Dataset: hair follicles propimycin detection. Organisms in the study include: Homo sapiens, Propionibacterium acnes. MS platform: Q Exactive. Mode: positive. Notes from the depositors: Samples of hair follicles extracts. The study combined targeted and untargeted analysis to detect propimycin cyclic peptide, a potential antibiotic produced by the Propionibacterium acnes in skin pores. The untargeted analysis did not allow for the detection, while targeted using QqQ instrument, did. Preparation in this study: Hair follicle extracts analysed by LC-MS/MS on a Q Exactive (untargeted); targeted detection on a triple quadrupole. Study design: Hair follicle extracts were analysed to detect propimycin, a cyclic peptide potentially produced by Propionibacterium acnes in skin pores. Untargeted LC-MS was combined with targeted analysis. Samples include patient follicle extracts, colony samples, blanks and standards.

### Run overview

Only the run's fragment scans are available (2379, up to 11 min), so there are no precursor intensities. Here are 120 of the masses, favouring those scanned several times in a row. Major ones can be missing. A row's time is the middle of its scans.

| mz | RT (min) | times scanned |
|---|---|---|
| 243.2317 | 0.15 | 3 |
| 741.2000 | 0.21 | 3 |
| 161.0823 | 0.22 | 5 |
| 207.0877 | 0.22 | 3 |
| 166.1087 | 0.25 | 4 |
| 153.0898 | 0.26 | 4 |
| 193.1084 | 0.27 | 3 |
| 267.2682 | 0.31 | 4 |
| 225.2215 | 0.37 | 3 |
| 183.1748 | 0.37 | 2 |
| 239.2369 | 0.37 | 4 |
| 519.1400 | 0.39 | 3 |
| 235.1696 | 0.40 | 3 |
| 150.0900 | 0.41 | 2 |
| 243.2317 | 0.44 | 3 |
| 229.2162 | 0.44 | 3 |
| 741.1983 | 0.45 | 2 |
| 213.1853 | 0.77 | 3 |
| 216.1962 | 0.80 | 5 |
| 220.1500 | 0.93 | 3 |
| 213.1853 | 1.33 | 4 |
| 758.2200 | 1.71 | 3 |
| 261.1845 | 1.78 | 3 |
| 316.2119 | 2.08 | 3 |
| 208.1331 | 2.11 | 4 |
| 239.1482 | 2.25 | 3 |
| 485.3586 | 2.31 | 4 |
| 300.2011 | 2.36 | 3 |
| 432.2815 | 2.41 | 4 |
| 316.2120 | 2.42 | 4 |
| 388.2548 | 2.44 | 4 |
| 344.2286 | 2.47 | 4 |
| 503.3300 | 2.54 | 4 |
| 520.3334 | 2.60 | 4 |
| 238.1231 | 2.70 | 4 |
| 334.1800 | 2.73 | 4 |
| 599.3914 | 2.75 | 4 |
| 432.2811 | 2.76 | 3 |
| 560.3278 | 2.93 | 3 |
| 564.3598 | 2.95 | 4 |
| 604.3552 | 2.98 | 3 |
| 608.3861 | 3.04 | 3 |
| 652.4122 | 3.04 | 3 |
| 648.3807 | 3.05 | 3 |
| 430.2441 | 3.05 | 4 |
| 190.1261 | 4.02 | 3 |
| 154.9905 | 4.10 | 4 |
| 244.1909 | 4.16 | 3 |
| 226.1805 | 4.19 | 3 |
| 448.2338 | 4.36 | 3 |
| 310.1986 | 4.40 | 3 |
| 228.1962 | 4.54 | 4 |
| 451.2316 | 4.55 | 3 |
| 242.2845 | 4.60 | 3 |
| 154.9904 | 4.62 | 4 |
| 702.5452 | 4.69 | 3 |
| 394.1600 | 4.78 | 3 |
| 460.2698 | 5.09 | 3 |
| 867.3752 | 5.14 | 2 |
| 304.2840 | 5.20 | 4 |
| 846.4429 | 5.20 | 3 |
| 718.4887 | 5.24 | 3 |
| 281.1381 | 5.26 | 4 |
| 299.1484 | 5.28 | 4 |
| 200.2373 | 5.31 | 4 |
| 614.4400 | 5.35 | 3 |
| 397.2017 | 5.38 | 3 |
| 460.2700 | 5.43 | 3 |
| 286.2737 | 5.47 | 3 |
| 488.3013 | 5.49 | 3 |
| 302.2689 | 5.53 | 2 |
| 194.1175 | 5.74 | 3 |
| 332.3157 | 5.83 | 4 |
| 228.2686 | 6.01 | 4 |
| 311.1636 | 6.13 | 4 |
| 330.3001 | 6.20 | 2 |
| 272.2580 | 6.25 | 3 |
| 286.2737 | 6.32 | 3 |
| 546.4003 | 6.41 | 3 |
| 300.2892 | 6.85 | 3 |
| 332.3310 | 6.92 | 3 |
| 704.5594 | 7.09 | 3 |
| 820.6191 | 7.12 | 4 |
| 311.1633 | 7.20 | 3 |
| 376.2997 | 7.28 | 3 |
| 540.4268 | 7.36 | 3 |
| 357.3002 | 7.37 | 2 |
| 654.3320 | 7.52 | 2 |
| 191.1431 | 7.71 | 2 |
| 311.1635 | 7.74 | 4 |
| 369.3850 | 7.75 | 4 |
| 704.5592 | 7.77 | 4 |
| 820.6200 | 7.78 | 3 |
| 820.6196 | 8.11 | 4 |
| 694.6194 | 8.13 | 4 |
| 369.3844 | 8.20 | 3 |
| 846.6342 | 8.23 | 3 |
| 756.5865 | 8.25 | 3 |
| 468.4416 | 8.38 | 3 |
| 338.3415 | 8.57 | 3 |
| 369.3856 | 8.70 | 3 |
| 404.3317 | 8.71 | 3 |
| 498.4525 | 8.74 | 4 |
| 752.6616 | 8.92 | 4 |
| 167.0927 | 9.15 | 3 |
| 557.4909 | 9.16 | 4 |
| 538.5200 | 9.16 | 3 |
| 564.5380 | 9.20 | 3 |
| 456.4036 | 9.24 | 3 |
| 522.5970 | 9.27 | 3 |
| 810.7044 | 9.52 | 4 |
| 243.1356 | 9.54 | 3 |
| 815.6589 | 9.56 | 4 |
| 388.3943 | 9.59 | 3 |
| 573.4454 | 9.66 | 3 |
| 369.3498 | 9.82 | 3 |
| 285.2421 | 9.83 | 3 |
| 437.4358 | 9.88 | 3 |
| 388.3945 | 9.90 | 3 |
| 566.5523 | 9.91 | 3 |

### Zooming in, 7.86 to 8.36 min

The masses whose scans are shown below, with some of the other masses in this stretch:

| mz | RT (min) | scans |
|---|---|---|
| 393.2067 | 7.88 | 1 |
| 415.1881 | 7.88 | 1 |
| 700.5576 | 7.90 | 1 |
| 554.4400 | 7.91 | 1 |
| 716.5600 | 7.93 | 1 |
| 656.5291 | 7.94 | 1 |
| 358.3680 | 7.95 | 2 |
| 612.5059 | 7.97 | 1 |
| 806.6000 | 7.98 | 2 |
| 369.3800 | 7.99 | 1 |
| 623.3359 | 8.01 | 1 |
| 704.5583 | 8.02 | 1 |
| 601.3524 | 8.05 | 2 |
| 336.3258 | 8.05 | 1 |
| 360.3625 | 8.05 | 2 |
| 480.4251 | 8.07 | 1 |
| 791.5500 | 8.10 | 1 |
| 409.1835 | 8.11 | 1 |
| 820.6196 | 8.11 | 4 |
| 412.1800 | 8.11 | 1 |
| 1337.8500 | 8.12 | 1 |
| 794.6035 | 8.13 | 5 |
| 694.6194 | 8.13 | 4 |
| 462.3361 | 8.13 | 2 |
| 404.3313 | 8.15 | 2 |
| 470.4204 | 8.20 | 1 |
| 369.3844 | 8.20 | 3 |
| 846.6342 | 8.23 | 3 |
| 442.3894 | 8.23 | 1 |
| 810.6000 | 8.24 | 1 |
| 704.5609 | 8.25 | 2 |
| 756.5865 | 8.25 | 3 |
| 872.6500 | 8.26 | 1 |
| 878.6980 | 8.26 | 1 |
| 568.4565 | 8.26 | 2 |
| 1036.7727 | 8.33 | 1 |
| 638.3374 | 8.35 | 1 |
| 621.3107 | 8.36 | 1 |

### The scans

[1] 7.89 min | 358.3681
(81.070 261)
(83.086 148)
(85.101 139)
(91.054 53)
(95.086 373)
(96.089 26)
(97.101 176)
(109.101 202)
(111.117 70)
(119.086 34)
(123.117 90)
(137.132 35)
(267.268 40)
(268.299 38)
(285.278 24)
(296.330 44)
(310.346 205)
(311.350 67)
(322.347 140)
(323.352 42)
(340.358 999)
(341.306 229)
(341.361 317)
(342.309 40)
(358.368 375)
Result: Likely formula C22H47NO2 ([M+H]+, ion C22H48NO2+).
Peak assignments: 81.070 = C6H9+; 83.086 = C6H11+; 85.101 = C6H13+; 95.086 = C7H11+; 97.101 = C7H13+; 109.101 = C8H13+; 111.117 = C8H15+; 123.117 = C9H15+; 296.330 = C20H42N+ (C2H6O2 lost); 310.346 = C21H44N+ (CH4O2 lost); 322.347 = C22H44N+ (2 H2O lost); 340.358 = C22H46NO+ (H2O lost); 358.368 = precursor

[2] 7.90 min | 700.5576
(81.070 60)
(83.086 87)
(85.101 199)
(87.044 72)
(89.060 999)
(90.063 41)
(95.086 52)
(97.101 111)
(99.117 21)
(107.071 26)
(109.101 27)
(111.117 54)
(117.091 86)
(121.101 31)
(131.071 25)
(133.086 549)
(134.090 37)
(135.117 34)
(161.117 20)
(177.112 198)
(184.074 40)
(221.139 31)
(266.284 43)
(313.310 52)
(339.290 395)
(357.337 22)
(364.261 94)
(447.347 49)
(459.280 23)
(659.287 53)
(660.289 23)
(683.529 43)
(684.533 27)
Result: Likely formula C36H74O11 ([M+NH4]+, ion C36H78NO11+). Likely class: Organooxygen compounds.
Peak assignments: 81.070 = C6H9+; 83.086 = C6H11+; 85.101 = C6H13+; 87.044 = C4H7O2+; 89.060 = C4H9O2+; 95.086 = C7H11+; 97.101 = C7H13+; 111.117 = C8H15+; 117.091 = C6H13O2+; 133.086 = C6H13O3+; 177.112 = C8H17O4+; 266.284 = C18H36N+; 313.310 = C20H41O2+; 339.290 = C21H39O3+; 683.529 = C36H75O11+ (NH3 lost)
Possible structures for C36H74O11 [M+NH4]+ (probability): CCCCCCCCCCCCCCCCOCCOCCOCCOCCOCCOCCOCCOCCOCCOCCO, p=50%; something else, p=50%

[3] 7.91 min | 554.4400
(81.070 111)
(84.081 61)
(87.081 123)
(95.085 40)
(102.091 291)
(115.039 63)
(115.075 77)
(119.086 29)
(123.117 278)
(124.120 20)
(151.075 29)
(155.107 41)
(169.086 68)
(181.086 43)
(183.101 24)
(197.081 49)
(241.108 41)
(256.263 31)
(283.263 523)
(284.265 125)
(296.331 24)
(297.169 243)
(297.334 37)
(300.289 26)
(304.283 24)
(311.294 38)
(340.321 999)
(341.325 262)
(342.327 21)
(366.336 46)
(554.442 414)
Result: The ion is C32H60NO6+.
Peak assignments: 81.070 = C6H9+; 84.081 = C5H10N+; 87.081 = C5H11O+; 95.085 = C7H11+; 102.091 = C5H12NO+; 115.039 = C5H7O3+; 115.075 = C6H11O2+; 123.117 = C9H15+; 155.107 = C9H15O2+; 169.086 = C9H13O3+; 181.086 = C10H13O3+; 197.081 = C10H13O4+; 241.108 = C12H17O5+; 283.263 = C18H35O2+; 297.169 = C16H25O5+; 340.321 = C21H42NO2+; 366.336 = C23H44NO2+; 554.442 = precursor

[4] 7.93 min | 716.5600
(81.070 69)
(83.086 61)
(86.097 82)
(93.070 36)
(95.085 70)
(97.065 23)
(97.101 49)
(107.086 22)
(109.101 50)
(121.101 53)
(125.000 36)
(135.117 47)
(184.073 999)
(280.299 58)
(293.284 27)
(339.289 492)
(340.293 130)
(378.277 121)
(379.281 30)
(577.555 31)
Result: Level 3: PC O-32:2 | C40H78NO7P | [M+H]+.
Peak assignments: 81.070 = C6H9+; 83.086 = C6H11+; 86.097 = C5H12N+; 95.085 = C7H11+; 97.101 = C7H13+; 109.101 = C8H13+; 121.101 = C9H13+; 135.117 = C10H15+; 184.073 = C5H15NO4P+; 280.299 = C19H38N+; 339.289 = C21H39O3+

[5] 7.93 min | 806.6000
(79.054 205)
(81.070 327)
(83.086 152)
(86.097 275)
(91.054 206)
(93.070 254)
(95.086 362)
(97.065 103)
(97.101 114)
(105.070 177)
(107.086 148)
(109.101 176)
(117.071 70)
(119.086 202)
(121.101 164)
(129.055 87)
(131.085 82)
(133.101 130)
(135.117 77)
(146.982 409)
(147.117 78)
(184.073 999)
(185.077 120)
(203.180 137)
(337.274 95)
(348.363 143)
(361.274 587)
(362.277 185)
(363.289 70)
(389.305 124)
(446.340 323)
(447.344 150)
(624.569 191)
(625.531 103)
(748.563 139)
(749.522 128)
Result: Tentative composition C47H85NO7P+. Likely class: Glycerophospholipids.
Peak assignments: 79.054 = C6H7+; 81.070 = C6H9+; 83.086 = C6H11+; 86.097 = C5H12N+; 91.054 = C7H7+; 93.070 = C7H9+; 95.086 = C7H11+; 97.065 = C6H9O+; 97.101 = C7H13+; 105.070 = C8H9+; 107.086 = C8H11+; 109.101 = C8H13+; 119.086 = C9H11+; 121.101 = C9H13+; 129.055 = C6H9O3+; 131.085 = C10H11+; 133.101 = C10H13+; 135.117 = C10H15+; 147.117 = C11H15+; 184.073 = C5H15NO4P+; 203.180 = C15H23+; 337.274 = C21H37O3+; 348.363 = C24H46N+; 361.274 = C23H37O3+; 363.289 = C23H39O3+; 389.305 = C25H41O3+; 446.340 = C24H49NO4P+; 748.563 = C44H79NO6P+ (C3H6O lost)

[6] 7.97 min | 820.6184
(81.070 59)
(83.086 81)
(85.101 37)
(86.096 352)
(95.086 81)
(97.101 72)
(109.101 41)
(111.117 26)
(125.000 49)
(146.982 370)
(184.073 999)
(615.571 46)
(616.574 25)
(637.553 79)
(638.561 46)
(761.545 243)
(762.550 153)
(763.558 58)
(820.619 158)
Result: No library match. No confident formula. Precursor loses C3H9N to 761.545. By mass alone: 97.101 C7H13+, 95.086 C7H11+, 86.096 C5H12N+, 83.086 C6H11+, 81.070 C6H9+.

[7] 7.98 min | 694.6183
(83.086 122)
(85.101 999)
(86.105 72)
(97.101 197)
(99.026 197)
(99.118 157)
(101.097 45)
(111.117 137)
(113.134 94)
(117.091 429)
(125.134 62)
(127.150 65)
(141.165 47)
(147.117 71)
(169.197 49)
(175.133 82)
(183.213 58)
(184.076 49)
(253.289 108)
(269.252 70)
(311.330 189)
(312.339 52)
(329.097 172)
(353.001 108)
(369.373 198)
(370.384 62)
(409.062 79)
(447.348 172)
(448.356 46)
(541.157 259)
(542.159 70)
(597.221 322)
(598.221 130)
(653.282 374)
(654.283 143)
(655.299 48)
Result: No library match. No confident formula. By mass alone: 147.117 C11H15+, 113.134 C8H17+, 111.117 C8H15+, 99.118 C7H15+, 97.101 C7H13+, 85.101 C6H13+, 83.086 C6H11+.

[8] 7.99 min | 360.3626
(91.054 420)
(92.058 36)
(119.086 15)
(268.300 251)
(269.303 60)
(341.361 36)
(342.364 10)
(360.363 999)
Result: Cetalkonium, CCCCCCCCCCCCCCCC[N+](C)(C)Cc1ccccc1 or a close isomer (C25H46N, [M]+).
Peak assignments: 91.054 = C7H7+; 268.300 = C18H38N+ (C7H8 lost); 360.363 = precursor

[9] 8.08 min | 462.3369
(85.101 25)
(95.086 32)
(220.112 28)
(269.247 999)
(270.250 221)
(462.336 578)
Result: The ion is C31H44NO2+.
Peak assignments: 269.247 = C17H33O2+; 462.336 = precursor
Possible structures for C31H40O2 [M+NH4]+ (probability): Menaquinone-4, CC(C)=CCCC(C)=CCCC(C)=CCCC(C)=CCC1=C(C)C(=O)c2ccccc2C1=O, p=14%; something else, p=86%

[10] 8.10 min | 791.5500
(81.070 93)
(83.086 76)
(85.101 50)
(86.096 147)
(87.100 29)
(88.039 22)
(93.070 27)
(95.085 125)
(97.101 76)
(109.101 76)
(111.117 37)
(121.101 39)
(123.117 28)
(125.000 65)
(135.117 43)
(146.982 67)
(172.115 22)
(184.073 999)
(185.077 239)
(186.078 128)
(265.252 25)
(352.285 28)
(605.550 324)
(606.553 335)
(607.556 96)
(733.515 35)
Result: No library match. No confident formula. By mass alone: 109.101 C8H13+, 97.101 C7H13+, 95.085 C7H11+, 86.096 C5H12N+, 85.101 C6H13+, 83.086 C6H11+, 81.070 C6H9+.

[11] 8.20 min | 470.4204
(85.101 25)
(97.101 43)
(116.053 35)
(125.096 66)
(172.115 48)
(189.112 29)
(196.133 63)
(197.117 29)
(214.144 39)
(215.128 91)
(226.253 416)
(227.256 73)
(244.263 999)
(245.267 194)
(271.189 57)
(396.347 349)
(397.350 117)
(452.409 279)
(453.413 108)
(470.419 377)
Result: Likely formula C28H55NO4 ([M+H]+, ion C28H56NO4+). Likely class: Fatty Acyls.
Peak assignments: 97.101 = C7H13+; 125.096 = C8H13O+; 196.133 = C11H18NO2+; 215.128 = C11H19O4+; 226.253 = C15H32N+; 244.263 = C15H34NO+; 271.189 = C15H27O4+; 396.347 = C24H46NO3+ (C4H10O lost); 452.409 = C28H54NO3+ (H2O lost); 470.419 = precursor

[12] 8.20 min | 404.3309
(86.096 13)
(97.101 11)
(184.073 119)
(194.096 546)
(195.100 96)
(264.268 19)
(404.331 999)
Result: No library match. Candidate ion formulas, none certain: C29H42N+ 0.38.

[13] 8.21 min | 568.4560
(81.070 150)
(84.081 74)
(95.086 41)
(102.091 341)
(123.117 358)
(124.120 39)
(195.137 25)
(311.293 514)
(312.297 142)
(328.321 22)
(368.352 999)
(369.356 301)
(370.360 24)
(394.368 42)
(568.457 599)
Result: Likely formula C33H61NO6 ([M+H]+, ion C33H62NO6+).
Peak assignments: 81.070 = C6H9+; 84.081 = C5H10N+; 95.086 = C7H11+; 102.091 = C5H12NO+; 123.117 = C9H15+; 311.293 = C20H39O2+; 368.352 = C23H46NO2+; 394.368 = C25H48NO2+; 568.457 = precursor
Possible structures for C33H61NO6 [M+H]+ (probability): CCCCCCCCCCCCCCCCCC(=O)OCCN1C(C)(C)CC(OC(=O)CCC(=O)O)CC1(C)C (in silico), p=22%; something else, p=78%

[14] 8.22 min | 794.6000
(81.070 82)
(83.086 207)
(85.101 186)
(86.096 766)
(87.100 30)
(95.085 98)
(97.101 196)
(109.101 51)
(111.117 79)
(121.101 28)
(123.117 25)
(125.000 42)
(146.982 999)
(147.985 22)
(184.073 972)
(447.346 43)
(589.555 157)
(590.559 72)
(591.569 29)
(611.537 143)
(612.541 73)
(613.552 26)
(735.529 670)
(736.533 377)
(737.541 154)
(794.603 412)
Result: Tentative composition C44H86NNaO7P+. This scan alone may not settle the call.
Peak assignments: 81.070 = C6H9+; 83.086 = C6H11+; 85.101 = C6H13+; 86.096 = C5H12N+; 95.085 = C7H11+; 97.101 = C7H13+; 109.101 = C8H13+; 111.117 = C8H15+; 146.982 = C2H5NaO4P+; 735.529 = C41H77NaO7P+ (C3H9N lost); 737.541 = C41H79NaO7P+ (C3H7N lost); 794.603 = precursor

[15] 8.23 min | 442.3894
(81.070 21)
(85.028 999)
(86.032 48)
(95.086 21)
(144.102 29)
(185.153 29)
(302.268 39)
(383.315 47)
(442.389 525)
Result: Lipid: CAR 19:0 (C26H51NO4, [M+H]+). The spectrum gives chain length, not branching or attachment site.
Peak assignments: 85.028 = C4H5O2+; 383.315 = C23H43O4+ (C3H9N lost); 442.389 = precursor

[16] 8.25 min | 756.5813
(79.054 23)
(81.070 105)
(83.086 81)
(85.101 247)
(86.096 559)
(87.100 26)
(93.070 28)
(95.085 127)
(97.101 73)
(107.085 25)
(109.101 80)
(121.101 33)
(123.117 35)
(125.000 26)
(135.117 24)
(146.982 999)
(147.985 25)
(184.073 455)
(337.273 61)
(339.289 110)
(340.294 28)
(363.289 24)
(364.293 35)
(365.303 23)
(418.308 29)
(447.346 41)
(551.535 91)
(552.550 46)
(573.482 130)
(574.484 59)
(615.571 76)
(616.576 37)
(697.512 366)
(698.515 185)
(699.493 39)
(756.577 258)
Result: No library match. No confident formula. By mass alone: 109.101 C8H13+, 97.101 C7H13+, 95.085 C7H11+, 86.096 C5H12N+, 85.101 C6H13+, 83.086 C6H11+, 81.070 C6H9+.

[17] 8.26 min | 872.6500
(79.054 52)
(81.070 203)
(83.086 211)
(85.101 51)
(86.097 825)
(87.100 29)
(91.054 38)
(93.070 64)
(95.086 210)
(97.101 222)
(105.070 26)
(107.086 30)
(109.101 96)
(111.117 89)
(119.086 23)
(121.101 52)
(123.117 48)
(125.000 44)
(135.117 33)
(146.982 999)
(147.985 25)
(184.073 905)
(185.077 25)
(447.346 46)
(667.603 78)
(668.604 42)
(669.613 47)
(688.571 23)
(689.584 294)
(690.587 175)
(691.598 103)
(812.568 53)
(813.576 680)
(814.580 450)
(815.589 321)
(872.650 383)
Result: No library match. No confident formula. Precursor loses C3H9N to 813.576. By mass alone: 121.101 C9H13+, 111.117 C8H15+, 109.101 C8H13+, 97.101 C7H13+, 95.086 C7H11+, 93.070 C7H9+, 86.097 C5H12N+, 85.101 C6H13+, 83.086 C6H11+, 81.070 C6H9+, 79.054 C6H7+.

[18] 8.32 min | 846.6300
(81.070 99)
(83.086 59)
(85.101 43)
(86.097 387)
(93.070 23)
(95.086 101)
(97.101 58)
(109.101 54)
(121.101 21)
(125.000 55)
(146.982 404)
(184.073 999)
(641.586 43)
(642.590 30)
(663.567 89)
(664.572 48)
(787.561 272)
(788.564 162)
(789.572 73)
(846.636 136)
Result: Tentative composition C48H90NNaO7P+. Likely class: Glycerophospholipids.
Peak assignments: 81.070 = C6H9+; 83.086 = C6H11+; 85.101 = C6H13+; 86.097 = C5H12N+; 95.086 = C7H11+; 97.101 = C7H13+; 109.101 = C8H13+; 146.982 = C2H5NaO4P+; 787.561 = C45H81NaO7P+ (C3H9N lost); 788.564 = C45H82NaO7P+•; 789.572 = C45H83NaO7P+ (C3H7N lost); 846.636 = precursor

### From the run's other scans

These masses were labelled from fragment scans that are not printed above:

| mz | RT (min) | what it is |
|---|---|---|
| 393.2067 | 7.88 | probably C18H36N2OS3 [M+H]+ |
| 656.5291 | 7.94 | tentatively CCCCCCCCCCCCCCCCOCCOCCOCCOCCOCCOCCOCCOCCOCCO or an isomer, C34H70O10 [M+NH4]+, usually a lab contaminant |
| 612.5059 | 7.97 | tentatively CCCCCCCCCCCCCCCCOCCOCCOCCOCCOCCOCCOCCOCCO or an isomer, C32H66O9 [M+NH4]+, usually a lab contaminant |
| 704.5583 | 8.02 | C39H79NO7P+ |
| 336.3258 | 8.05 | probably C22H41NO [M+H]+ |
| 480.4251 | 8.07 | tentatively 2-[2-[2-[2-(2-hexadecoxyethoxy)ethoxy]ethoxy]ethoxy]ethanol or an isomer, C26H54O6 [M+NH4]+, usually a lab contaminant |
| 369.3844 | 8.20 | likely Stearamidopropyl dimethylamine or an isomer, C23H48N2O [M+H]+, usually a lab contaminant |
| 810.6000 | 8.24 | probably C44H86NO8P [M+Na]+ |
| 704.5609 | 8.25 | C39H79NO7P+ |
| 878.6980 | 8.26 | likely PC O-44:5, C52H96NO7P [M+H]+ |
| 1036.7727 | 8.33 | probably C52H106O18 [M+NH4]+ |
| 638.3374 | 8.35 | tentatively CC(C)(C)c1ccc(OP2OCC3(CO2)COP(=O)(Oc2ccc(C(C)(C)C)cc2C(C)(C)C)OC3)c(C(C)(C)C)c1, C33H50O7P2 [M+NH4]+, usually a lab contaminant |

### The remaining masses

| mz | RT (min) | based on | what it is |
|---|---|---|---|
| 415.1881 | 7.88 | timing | probably [M+Na]+ of the molecule that gives 393.2067 (C18H36N2OS3) |
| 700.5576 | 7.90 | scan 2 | probably C36H74O11 [M+NH4]+ |
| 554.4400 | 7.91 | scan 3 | C32H60NO6+ |
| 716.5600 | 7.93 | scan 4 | PC O-32:2, C40H78NO7P [M+H]+ |
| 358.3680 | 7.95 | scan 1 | probably C22H47NO2 [M+H]+ |
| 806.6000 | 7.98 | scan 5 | tentatively C47H85NO7P+ |
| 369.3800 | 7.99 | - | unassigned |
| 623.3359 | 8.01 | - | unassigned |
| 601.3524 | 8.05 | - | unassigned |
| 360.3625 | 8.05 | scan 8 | Cetalkonium or an isomer, C25H46N [M]+, usually a lab contaminant |
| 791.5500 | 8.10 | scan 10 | unassigned |
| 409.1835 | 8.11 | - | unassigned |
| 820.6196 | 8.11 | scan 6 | unassigned |
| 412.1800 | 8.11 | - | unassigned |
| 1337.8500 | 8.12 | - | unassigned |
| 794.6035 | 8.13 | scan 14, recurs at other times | tentatively C44H86NNaO7P+ (perhaps background, or a peak's tail) |
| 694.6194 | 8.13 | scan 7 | unassigned |
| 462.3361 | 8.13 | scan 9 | C31H44NO2+ |
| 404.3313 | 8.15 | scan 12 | unassigned |
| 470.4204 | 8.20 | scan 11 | probably C28H55NO4 [M+H]+ |
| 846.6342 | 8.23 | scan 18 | tentatively C48H90NNaO7P+ |
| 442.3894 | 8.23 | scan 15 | CAR 19:0, C26H51NO4 [M+H]+ |
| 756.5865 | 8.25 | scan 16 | unassigned |
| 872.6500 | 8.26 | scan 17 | unassigned |
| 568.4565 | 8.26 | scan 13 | probably C33H61NO6 [M+H]+ |
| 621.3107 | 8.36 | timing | probably [M+H]+ of the molecule that gives 638.3374 (C33H50O7P2), usually a lab contaminant |

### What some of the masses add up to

- At 7.88 min, 2 masses probably come from one molecule, C18H36N2OS3: 393.2067 [M+H]+ and 415.1881 [M+Na]+.
- At 8.35 min, 2 masses probably come from one molecule, tentatively CC(C)(C)c1ccc(OP2OCC3(CO2)COP(=O)(Oc2ccc(C(C)(C)C)cc2C(C)(C)C)OC3)c(C(C)(C)C)c1 (C33H50O7P2), usually a lab contaminant: 638.3374 [M+NH4]+ and 621.3107 [M+H]+.